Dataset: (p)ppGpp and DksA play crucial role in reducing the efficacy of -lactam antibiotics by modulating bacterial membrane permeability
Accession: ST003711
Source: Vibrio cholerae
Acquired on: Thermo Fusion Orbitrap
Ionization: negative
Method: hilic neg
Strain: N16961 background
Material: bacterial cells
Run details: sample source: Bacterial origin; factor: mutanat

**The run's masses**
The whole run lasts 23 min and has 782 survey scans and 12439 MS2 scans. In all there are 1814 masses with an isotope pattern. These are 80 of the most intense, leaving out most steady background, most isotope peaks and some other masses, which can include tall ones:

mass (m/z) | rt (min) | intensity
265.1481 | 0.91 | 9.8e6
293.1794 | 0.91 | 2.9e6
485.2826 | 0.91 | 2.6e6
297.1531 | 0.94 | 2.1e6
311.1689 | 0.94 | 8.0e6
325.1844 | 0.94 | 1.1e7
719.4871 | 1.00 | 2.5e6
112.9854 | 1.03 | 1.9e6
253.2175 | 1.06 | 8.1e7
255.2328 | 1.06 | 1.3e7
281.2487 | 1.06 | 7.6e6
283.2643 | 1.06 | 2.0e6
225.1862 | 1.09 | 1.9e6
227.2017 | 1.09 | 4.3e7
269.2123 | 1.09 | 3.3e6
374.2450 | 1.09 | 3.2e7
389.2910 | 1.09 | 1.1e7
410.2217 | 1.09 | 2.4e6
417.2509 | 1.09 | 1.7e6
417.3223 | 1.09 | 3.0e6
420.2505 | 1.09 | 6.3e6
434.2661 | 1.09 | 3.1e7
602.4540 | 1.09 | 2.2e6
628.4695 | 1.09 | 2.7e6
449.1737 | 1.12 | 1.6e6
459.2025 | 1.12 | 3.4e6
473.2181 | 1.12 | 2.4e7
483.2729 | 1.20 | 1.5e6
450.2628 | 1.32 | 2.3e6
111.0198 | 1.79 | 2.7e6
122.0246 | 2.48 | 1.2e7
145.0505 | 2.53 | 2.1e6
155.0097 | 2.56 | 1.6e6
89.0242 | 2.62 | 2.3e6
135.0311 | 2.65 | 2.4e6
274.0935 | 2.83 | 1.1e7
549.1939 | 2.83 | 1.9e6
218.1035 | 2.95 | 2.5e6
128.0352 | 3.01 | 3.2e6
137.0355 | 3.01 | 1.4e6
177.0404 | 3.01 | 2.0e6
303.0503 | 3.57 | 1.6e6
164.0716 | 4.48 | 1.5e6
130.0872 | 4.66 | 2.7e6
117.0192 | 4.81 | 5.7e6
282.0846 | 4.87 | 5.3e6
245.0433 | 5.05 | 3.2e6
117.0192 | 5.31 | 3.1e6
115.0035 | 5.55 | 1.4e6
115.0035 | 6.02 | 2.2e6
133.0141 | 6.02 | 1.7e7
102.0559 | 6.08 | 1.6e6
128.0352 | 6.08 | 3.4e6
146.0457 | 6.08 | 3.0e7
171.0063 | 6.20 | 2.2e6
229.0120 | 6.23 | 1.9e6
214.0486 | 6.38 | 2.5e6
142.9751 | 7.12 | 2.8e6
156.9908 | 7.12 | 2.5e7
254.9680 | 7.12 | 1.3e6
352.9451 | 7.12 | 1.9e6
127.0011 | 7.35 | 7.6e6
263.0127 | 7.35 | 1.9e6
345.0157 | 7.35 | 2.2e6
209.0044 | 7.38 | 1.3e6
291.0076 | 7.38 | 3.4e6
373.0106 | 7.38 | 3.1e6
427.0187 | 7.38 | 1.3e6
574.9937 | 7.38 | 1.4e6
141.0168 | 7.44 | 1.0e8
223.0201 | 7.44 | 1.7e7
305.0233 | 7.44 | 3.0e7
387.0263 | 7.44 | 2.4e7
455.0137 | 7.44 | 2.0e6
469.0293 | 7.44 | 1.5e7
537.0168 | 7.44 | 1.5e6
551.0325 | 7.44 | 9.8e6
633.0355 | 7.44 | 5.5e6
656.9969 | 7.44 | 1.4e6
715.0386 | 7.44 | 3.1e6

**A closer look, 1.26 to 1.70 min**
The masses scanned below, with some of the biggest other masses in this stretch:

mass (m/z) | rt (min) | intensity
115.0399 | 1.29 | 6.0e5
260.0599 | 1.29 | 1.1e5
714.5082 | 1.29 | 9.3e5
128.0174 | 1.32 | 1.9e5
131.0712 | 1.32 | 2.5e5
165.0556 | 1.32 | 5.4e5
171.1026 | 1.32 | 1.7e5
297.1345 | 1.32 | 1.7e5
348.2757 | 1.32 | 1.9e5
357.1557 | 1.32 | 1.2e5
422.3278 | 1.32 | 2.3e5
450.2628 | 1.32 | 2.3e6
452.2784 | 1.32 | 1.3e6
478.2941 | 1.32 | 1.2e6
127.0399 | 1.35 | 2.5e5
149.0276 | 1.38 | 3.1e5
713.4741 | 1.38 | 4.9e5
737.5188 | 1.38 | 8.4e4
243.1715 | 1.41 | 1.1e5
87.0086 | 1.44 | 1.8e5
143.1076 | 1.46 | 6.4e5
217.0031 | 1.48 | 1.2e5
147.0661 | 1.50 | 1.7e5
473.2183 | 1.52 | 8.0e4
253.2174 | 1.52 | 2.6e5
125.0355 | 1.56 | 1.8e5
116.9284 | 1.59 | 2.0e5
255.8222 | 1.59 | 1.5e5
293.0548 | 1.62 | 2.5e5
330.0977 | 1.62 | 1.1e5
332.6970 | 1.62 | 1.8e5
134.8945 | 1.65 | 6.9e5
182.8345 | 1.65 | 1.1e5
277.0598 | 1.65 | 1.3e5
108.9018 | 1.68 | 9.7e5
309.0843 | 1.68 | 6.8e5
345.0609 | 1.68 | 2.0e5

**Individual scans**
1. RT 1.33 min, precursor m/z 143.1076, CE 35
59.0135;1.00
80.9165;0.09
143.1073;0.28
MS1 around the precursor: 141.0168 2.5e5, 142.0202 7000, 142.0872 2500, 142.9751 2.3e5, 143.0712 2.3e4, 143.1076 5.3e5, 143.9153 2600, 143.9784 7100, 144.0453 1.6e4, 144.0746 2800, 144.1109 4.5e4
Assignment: C8H15O2-; most likely C8H16O2 as [M-H]-. No structure assigned. Estimated probability 0.95.
Annotated peaks:
- 59.0135 C2H3O2- loss of C6H12
- 143.1073 precursor
Candidates for C8H16O2 [M-H]-, with the chance of each:
- Hexyl acetate, CCCCCCOC(C)=O, p=25%
- not listed, p=75%

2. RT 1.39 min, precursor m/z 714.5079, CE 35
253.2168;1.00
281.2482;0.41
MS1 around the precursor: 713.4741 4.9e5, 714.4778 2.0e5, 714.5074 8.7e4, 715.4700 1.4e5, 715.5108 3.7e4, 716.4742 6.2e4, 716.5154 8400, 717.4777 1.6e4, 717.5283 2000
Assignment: C39H73NO8P-; most likely C39H74NO8P as [M-H]-. No structure assigned. Estimated probability 0.98. Class: Glycerophospholipids.
Annotated peaks:
- 253.2168 C16H29O2-
- 281.2482 C18H33O2-

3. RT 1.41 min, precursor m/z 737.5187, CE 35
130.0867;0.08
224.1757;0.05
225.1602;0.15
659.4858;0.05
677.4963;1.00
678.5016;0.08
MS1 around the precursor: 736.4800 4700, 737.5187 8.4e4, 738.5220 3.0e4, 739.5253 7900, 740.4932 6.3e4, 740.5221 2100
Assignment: Mass differences fit C2H4O2 to 677.4963.

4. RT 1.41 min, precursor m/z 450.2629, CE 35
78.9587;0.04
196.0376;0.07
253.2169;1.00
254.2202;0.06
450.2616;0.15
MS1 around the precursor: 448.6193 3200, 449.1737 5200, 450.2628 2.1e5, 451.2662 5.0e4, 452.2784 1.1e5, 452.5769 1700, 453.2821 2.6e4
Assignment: Lipid: LPE 16:1 (C21H42NO7P, [M-H]-). Double-bond position and branching are not determined.
Annotated peaks:
- 78.9587 O3P-
- 196.0376 C5H11NO5P-
- 253.2169 C16H29O2- loss of C5H12NO5P
- 450.2616 precursor

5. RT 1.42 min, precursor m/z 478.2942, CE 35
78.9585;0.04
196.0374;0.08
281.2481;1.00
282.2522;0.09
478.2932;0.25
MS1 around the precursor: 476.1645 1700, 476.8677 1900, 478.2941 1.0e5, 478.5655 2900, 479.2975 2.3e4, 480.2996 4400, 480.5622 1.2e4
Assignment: Lipid: LPE 18:1 (C23H46NO7P, [M-H]-). The chain is known only by its carbons and double bonds.
Annotated peaks:
- 78.9585 O3P-
- 196.0374 C5H11NO5P-
- 281.2481 C18H33O2- loss of C5H12NO5P
- 478.2932 precursor

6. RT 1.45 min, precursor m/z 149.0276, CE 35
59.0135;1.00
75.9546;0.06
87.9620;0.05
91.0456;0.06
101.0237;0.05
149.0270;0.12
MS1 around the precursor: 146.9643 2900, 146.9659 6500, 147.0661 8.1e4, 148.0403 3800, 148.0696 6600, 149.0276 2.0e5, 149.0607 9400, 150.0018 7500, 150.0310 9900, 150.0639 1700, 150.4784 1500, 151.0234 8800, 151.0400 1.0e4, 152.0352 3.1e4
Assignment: C5H9O3S-; most likely C5H10O3S as [M-H]-. No structure assigned. Estimated probability 0.90.
Annotated peaks:
- 59.0135 C2H3O2- loss of C3H6OS
- 101.0237 C4H5O3- loss of CH4S
- 149.0270 precursor

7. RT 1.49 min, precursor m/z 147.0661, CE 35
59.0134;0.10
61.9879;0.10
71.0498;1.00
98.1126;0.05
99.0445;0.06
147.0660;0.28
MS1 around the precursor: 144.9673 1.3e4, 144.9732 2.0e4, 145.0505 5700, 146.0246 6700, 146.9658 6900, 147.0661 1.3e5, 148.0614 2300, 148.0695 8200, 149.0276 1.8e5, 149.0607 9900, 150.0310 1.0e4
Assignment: Ion formula C6H11O4-; adduct and structure open. Estimated probability 0.99.
Annotated peaks:
- 59.0134 C2H3O2- loss of C4H8O2
- 71.0498 C4H7O- loss of C2H4O3
- 99.0445 C5H7O2- loss of CH4O2
- 147.0660 precursor

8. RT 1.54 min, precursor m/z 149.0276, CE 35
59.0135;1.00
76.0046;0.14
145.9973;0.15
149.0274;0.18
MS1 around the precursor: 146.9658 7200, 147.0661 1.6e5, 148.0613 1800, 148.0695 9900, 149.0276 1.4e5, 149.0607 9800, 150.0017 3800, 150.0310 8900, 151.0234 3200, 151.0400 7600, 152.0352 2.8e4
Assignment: C5H9O3S-; most likely C5H10O3S as [M-H]-. No structure assigned. Estimated probability 0.90.
Annotated peaks:
- 59.0135 C2H3O2- loss of C3H6OS
- 149.0274 precursor

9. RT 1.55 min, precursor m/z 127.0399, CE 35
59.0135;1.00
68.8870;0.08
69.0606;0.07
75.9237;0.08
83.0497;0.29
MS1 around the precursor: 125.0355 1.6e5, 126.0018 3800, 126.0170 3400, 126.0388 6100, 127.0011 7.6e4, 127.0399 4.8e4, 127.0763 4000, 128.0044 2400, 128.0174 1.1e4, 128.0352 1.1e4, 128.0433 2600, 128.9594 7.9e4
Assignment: Ion formula C6H7O3-; adduct and structure open. Estimated probability 0.98.
Annotated peaks:
- 59.0135 C2H3O2- loss of C4H4O
- 83.0497 C5H7O- loss of CO2

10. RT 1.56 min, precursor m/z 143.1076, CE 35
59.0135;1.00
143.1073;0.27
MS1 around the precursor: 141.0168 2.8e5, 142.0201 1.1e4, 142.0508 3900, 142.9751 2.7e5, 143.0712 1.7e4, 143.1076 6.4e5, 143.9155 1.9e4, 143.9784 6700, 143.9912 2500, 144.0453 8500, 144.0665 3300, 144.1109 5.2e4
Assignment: C8H15O2-; most likely C8H16O2 as [M-H]-. No structure assigned. Estimated probability 0.79.
Annotated peaks:
- 59.0135 C2H3O2- loss of C6H12
- 143.1073 precursor
Candidates for C8H16O2 [M-H]-, with the chance of each:
- Hexyl acetate, CCCCCCOC(C)=O, p=9%
- octanoate, CCCCCCCC(=O)O, p=9%
- not listed, p=82%

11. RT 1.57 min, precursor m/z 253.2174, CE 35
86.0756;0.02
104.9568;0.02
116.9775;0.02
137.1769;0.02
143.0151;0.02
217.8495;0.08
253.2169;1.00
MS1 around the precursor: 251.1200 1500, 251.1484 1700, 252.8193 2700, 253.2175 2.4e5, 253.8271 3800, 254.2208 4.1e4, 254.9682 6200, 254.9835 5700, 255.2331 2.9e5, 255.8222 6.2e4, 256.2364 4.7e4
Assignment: Best ion formula, uncertain: C16H29O2-.

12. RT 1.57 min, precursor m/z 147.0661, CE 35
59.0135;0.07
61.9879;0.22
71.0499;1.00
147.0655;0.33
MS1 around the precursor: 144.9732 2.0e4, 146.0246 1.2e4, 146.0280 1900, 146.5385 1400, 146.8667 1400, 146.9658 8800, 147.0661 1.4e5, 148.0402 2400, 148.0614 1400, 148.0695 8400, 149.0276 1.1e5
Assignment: Ion formula C6H11O4-; adduct and structure open. Estimated probability 0.99.
Annotated peaks:
- 59.0135 C2H3O2- loss of C4H8O2
- 71.0499 C4H7O- loss of C2H4O3
- 147.0655 precursor

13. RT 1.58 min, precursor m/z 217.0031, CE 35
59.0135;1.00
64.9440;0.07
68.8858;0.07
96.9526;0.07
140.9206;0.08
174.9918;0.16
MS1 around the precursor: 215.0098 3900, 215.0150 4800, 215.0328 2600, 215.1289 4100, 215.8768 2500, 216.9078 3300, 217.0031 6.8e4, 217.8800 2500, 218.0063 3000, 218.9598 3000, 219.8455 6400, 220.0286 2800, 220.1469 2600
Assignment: Mass differences fit C2H2O to 174.9918. Tentative formulas, best first: C4H11O6P2-, score 0.34.

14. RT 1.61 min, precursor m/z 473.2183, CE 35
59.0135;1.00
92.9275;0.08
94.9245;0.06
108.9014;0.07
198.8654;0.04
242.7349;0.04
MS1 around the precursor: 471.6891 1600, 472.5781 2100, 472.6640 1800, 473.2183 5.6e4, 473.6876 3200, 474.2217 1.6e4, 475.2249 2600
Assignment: Best ion formula, uncertain: C26H33O8-. A better scan would help confirm this. Estimated probability 0.71.
Annotated peaks:
- 59.0135 C2H3O2-

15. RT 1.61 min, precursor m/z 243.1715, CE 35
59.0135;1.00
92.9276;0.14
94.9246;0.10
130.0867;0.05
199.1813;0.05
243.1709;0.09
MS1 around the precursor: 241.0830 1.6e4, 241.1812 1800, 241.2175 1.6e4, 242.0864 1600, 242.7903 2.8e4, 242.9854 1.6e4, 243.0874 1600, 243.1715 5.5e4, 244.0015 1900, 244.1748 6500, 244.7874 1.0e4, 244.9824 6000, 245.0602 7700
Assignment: Ion formula C12H23N2O3-; adduct and structure open. Estimated probability 0.95.
Annotated peaks:
- 59.0135 C2H3O2- loss of C10H20N2O
- 130.0867 C6H12NO2- loss of C6H11NO
- 199.1813 C11H23N2O- loss of CO2
- 243.1709 precursor

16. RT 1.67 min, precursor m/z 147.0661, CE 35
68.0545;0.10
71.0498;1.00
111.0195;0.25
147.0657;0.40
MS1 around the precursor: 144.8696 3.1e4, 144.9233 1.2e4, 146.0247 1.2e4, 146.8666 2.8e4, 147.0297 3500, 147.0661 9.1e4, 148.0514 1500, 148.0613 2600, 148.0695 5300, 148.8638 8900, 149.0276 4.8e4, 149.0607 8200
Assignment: Ion formula C6H11O4-; adduct and structure open. Estimated probability 1.00.
Annotated peaks:
- 71.0498 C4H7O- loss of C2H4O3
- 147.0657 precursor

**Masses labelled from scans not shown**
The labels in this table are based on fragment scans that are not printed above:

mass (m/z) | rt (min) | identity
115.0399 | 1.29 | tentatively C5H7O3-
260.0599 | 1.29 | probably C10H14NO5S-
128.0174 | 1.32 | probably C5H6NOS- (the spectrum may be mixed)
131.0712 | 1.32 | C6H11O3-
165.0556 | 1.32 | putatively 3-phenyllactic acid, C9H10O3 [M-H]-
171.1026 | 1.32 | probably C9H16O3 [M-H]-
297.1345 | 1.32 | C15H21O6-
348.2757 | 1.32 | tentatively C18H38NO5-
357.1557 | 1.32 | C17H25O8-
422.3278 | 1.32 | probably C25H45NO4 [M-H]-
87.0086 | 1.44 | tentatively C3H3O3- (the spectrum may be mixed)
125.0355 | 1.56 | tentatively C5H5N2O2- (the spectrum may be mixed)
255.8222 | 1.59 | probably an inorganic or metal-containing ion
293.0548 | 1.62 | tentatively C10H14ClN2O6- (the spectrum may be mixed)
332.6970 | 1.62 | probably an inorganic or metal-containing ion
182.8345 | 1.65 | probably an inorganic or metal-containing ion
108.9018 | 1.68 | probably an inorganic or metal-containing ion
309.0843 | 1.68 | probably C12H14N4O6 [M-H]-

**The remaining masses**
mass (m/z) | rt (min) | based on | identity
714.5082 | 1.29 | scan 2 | probably C39H74NO8P [M-H]-
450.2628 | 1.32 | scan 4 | LPE 16:1, C21H42NO7P [M-H]-
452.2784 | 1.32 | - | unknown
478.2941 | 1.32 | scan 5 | LPE 18:1, C23H46NO7P [M-H]-
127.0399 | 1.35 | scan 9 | C6H7O3-
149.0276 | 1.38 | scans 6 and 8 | probably C5H10O3S [M-H]-
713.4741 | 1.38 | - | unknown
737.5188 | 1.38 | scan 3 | unknown
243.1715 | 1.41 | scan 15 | C12H23N2O3-
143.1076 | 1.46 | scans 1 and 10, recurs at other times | probably C8H16O2 [M-H]- (perhaps background, or a peak's tail)
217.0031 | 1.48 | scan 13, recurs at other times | unknown (perhaps background, or a peak's tail)
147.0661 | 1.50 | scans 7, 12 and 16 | C6H11O4-
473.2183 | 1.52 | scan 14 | tentatively C26H33O8-
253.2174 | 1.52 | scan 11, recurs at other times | tentatively C16H29O2- (perhaps background, or a peak's tail)
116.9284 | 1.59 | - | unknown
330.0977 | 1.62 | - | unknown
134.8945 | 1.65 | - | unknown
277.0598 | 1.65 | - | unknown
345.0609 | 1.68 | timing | probably [M+Cl]- of the molecule that gives 309.0843 (C12H14N4O6)

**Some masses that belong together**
- At 1.68 min, 2 masses probably come from one molecule, C12H14N4O6: 309.0843 [M-H]- and 345.0609 [M+Cl]-.